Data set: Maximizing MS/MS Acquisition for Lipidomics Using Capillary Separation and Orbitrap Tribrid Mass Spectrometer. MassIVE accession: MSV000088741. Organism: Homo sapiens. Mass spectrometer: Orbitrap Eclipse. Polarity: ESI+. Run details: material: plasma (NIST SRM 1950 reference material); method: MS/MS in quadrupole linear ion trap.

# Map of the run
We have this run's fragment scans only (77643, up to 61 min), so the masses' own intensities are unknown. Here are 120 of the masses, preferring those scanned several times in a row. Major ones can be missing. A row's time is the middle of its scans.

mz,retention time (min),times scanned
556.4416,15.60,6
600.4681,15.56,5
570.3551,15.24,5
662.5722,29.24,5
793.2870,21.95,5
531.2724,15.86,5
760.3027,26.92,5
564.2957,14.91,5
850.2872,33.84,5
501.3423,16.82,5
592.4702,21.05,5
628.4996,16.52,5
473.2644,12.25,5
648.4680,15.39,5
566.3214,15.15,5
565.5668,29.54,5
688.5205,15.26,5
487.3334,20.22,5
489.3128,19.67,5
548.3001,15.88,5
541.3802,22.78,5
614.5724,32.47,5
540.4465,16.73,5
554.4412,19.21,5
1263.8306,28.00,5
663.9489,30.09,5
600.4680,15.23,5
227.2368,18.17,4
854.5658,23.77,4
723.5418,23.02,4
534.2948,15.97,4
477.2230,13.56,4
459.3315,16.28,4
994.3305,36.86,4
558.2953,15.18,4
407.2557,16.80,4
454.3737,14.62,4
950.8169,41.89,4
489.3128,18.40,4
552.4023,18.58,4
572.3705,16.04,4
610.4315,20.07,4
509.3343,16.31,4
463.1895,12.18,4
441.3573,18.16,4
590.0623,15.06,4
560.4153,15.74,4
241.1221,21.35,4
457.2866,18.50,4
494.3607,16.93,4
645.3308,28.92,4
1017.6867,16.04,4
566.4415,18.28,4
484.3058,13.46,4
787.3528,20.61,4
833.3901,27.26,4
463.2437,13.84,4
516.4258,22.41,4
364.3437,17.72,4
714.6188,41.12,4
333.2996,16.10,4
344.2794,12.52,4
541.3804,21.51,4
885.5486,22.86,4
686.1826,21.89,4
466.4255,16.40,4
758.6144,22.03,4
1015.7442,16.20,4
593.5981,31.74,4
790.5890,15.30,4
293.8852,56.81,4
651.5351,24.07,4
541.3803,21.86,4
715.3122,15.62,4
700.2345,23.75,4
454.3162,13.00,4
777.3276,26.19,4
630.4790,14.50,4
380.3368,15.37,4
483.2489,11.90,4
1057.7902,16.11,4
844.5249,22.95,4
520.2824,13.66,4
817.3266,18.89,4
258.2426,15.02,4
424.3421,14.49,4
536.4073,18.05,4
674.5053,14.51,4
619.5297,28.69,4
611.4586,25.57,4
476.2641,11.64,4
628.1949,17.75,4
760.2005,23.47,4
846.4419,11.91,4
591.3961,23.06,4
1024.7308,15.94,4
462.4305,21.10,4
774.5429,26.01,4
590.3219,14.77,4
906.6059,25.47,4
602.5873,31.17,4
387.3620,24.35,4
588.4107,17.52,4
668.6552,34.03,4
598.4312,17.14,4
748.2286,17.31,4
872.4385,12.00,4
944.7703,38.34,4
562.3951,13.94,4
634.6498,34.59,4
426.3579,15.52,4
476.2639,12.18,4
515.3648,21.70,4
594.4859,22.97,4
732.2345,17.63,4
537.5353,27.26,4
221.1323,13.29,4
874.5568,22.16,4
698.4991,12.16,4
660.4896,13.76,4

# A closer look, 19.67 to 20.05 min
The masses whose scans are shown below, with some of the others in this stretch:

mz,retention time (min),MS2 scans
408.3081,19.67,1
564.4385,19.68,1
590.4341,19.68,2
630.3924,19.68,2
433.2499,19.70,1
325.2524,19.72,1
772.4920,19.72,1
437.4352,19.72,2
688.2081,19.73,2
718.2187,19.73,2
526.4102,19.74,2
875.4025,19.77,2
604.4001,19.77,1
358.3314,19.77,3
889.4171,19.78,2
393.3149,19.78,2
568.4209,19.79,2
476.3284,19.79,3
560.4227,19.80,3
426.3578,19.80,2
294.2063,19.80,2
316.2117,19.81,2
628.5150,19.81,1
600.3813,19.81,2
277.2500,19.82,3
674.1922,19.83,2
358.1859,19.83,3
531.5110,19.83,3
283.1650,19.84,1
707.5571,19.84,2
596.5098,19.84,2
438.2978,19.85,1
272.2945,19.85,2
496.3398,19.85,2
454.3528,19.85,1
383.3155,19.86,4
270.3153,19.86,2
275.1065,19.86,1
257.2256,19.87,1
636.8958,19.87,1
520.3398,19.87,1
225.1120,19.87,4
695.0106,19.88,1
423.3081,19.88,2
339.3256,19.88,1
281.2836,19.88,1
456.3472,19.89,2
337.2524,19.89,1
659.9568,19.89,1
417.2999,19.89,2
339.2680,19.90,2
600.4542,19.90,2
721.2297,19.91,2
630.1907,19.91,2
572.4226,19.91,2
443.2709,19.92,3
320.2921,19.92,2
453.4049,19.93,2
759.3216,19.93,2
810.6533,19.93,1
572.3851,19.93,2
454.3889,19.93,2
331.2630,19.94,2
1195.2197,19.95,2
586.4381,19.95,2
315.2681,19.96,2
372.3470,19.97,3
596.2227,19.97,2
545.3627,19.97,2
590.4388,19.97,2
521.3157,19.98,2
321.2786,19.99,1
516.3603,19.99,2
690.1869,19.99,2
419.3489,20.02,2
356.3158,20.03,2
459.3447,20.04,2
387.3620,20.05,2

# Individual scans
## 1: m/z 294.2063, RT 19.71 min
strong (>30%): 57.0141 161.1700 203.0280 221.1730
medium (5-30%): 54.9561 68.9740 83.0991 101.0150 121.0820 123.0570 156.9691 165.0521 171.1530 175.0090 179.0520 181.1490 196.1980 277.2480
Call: Tentative composition C17H28NO3+. Much of the strong signal is not assigned to this ion.

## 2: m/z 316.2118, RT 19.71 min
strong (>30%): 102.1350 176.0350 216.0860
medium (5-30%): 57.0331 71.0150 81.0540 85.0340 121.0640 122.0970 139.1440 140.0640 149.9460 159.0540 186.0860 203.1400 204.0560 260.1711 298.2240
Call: Tentative composition C16H30NO5+.

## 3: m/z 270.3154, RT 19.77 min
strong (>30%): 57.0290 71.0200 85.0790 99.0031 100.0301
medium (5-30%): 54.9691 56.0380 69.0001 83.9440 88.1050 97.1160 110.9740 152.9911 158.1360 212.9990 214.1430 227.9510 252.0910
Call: Tentative composition C18H40N+. Much of the strong signal is not assigned to this ion.

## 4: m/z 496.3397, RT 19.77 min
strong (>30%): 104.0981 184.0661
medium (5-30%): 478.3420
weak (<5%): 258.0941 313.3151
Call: Tentative composition C24H51NO7P+. This scan alone may not settle the call.

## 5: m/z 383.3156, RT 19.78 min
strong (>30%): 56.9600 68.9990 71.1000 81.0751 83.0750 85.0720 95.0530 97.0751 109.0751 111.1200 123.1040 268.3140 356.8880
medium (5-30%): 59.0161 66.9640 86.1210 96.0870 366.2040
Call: Composition C23H43O4+; not identified further. This scan alone may not settle the call. Much of the strong signal is not assigned to this ion.

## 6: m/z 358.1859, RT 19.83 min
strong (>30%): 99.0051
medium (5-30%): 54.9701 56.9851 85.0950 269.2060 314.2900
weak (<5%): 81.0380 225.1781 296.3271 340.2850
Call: Tentative composition C17H28NO7+. This scan alone may not settle the call. Much of the strong signal is not assigned to this ion.

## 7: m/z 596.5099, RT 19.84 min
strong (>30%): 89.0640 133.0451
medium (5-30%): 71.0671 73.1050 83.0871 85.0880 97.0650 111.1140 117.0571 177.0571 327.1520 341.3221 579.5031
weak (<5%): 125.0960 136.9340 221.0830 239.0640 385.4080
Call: Composition C32H70NO8+; not identified further. This scan alone may not settle the call. Much of the strong signal is not assigned to this ion.

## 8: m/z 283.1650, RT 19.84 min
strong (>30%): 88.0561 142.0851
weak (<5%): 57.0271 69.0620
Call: Composition C14H23N2O4+; not identified further. Estimated probability 0.91.
Peaks: 142.0851: C7H12NO2+

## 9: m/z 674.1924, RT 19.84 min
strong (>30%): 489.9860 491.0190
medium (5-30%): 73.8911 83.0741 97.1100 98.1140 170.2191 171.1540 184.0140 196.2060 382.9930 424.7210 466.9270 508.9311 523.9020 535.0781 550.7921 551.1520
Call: Tentative composition C28H36NO18+.

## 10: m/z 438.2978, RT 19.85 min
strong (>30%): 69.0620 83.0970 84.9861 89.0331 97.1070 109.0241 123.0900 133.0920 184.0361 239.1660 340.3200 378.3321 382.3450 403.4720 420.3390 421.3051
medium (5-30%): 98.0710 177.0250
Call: Tentative composition C23H45KNO4+. This ion alone may not settle the call.

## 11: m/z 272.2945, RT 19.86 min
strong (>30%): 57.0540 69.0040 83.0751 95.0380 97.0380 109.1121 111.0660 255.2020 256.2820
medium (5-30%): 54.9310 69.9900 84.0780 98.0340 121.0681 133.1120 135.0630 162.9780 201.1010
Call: Composition C17H38NO+; not identified further. This scan alone may not settle the call. Much of the strong signal is not assigned to this ion.

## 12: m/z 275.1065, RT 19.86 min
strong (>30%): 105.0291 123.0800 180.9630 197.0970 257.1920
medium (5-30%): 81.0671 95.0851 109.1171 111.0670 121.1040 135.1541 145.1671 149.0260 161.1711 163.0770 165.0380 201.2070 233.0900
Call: Not annotated.

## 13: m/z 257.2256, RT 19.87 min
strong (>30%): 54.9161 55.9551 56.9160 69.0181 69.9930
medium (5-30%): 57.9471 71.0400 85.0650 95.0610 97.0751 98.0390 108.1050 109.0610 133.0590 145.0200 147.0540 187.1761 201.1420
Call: Unknown.

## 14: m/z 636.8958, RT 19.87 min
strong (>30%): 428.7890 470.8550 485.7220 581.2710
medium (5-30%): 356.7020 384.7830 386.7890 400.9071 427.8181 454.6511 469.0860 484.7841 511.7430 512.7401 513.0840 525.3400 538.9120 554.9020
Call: Reads as inorganic or metal-containing ion. Estimated probability 0.65.

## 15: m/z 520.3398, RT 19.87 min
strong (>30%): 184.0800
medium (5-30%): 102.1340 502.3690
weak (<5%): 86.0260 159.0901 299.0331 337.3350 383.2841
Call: Composition C26H51NO7P+; not identified further. This scan alone may not settle the call.

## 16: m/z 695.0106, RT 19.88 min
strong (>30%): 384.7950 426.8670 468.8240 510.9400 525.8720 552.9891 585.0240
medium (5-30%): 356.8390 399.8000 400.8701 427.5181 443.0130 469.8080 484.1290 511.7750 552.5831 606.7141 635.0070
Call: Reads as inorganic or metal-containing ion. Estimated probability 0.65.

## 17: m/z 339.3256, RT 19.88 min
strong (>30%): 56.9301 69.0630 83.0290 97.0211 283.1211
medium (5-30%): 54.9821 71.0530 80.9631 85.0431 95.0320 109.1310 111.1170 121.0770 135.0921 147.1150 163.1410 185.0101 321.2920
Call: Tentative composition C22H43O2+.

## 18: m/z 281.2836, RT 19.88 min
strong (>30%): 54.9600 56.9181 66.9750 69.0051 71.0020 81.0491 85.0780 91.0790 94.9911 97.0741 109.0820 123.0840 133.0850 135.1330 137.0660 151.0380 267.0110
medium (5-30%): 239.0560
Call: Tentative composition C19H37O+. This ion alone may not settle the call. Much of the strong signal is not assigned to this ion.

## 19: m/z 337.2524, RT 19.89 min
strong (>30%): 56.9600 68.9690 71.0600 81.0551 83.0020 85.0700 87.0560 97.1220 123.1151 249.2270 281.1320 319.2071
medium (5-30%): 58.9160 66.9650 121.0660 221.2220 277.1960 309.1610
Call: Not annotated.

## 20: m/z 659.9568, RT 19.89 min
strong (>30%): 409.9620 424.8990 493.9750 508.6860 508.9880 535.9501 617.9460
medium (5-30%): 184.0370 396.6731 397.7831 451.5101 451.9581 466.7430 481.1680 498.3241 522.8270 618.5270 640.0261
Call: Reads as inorganic or metal-containing ion. Estimated probability 0.65.

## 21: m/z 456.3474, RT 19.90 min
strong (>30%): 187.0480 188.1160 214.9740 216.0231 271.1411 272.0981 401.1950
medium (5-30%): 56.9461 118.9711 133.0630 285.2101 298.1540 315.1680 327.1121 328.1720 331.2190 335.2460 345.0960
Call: Tentative composition C29H46NO3+. This scan alone may not settle the call. Much of the strong signal is not assigned to this ion.

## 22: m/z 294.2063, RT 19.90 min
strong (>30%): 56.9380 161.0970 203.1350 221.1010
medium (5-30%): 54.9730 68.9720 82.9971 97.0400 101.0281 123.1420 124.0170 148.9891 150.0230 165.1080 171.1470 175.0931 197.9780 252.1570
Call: Tentative composition C17H28NO3+. Much of the strong signal is not assigned to this ion.

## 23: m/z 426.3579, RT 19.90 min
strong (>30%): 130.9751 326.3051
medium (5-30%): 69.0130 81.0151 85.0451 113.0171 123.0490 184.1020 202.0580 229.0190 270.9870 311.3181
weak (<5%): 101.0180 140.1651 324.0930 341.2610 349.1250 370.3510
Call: Tentative composition C25H48NO4+. Much of the strong signal is not assigned to this ion.

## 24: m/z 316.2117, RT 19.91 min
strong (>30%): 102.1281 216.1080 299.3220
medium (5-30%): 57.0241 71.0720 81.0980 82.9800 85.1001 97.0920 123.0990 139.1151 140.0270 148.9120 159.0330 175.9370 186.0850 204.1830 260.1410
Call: Tentative composition C16H30NO5+. This scan alone may not settle the call. Much of the strong signal is not assigned to this ion.

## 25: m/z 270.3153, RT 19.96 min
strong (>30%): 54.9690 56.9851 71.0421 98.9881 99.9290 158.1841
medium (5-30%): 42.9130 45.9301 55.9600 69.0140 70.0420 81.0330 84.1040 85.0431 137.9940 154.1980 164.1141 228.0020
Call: Tentative composition C18H40N+. Much of the strong signal is not assigned to this ion.

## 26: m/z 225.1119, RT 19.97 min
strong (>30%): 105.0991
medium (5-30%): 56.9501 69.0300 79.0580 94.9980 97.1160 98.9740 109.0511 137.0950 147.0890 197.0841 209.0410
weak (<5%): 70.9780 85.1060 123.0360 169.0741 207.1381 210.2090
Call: Composition C12H17O4+; not identified further. This scan alone may not settle the call.

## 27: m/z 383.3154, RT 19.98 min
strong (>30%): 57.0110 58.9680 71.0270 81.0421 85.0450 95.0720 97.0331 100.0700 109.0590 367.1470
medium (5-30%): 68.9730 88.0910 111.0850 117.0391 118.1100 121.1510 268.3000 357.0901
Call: Not annotated.

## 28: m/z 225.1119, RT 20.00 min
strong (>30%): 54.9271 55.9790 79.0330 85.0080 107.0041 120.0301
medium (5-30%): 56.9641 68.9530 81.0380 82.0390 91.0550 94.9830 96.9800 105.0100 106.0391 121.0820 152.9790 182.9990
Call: Composition C12H17O4+; not identified further. This scan alone may not settle the call. Much of the strong signal is not assigned to this ion.

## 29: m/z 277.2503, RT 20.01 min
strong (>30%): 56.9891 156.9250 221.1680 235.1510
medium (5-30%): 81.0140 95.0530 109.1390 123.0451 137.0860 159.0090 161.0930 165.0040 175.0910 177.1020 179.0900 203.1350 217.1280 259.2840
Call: Composition C17H34NaO+; not identified further. This ion alone may not settle the call. Much of the strong signal is not assigned to this ion.

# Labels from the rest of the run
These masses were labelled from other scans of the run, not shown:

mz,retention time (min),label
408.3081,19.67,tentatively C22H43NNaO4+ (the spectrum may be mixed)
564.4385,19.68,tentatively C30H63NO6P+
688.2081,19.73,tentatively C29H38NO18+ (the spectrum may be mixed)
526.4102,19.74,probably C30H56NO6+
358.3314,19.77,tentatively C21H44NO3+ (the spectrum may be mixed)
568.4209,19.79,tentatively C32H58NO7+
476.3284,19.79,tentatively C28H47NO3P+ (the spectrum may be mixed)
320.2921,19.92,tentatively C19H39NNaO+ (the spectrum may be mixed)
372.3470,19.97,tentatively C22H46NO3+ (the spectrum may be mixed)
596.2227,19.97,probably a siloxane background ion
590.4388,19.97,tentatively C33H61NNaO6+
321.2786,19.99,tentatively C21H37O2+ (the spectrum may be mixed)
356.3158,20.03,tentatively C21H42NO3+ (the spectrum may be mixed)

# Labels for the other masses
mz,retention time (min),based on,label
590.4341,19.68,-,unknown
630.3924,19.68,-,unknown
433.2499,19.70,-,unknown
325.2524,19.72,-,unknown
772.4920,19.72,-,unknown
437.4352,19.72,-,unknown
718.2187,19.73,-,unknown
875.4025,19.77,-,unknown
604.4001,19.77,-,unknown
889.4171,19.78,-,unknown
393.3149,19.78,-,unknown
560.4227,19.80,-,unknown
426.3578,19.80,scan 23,tentatively C25H48NO4+ (the spectrum may be mixed)
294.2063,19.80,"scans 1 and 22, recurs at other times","tentatively C17H28NO3+ (the spectrum may be mixed) (perhaps background, or a peak's tail)"
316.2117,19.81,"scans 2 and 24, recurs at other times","tentatively C16H30NO5+ (perhaps background, or a peak's tail)"
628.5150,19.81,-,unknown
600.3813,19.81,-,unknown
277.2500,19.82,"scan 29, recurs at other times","probably C17H34NaO+ (the spectrum may be mixed) (perhaps background, or a peak's tail)"
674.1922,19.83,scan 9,tentatively C28H36NO18+
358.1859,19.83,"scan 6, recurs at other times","tentatively C17H28NO7+ (the spectrum may be mixed) (perhaps background, or a peak's tail)"
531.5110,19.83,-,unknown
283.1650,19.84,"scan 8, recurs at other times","C14H23N2O4+ (perhaps background, or a peak's tail)"
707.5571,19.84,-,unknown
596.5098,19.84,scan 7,probably C32H70NO8+ (the spectrum may be mixed)
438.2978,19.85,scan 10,tentatively C23H45KNO4+
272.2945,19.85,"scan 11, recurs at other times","probably C17H38NO+ (the spectrum may be mixed) (perhaps background, or a peak's tail)"
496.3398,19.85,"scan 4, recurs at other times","tentatively C24H51NO7P+ (perhaps background, or a peak's tail)"
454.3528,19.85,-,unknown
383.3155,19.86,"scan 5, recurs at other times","probably C23H43O4+ (the spectrum may be mixed) (perhaps background, or a peak's tail)"
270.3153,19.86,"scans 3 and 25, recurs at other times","tentatively C18H40N+ (the spectrum may be mixed) (perhaps background, or a peak's tail)"
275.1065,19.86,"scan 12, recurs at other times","unknown (perhaps background, or a peak's tail)"
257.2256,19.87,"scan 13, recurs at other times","unknown (perhaps background, or a peak's tail)"
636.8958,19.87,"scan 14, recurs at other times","probably an inorganic or metal-containing ion (perhaps background, or a peak's tail)"
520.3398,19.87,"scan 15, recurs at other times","probably C26H51NO7P+ (perhaps background, or a peak's tail)"
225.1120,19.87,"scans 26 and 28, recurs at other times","probably C12H17O4+ (perhaps background, or a peak's tail)"
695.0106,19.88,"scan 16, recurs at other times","probably an inorganic or metal-containing ion (perhaps background, or a peak's tail)"
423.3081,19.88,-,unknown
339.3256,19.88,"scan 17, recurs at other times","tentatively C22H43O2+ (perhaps background, or a peak's tail)"
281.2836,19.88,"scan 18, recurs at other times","tentatively C19H37O+ (the spectrum may be mixed) (perhaps background, or a peak's tail)"
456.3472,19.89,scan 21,tentatively C29H46NO3+ (the spectrum may be mixed)
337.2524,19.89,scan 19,unknown
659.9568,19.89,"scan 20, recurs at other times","probably an inorganic or metal-containing ion (perhaps background, or a peak's tail)"
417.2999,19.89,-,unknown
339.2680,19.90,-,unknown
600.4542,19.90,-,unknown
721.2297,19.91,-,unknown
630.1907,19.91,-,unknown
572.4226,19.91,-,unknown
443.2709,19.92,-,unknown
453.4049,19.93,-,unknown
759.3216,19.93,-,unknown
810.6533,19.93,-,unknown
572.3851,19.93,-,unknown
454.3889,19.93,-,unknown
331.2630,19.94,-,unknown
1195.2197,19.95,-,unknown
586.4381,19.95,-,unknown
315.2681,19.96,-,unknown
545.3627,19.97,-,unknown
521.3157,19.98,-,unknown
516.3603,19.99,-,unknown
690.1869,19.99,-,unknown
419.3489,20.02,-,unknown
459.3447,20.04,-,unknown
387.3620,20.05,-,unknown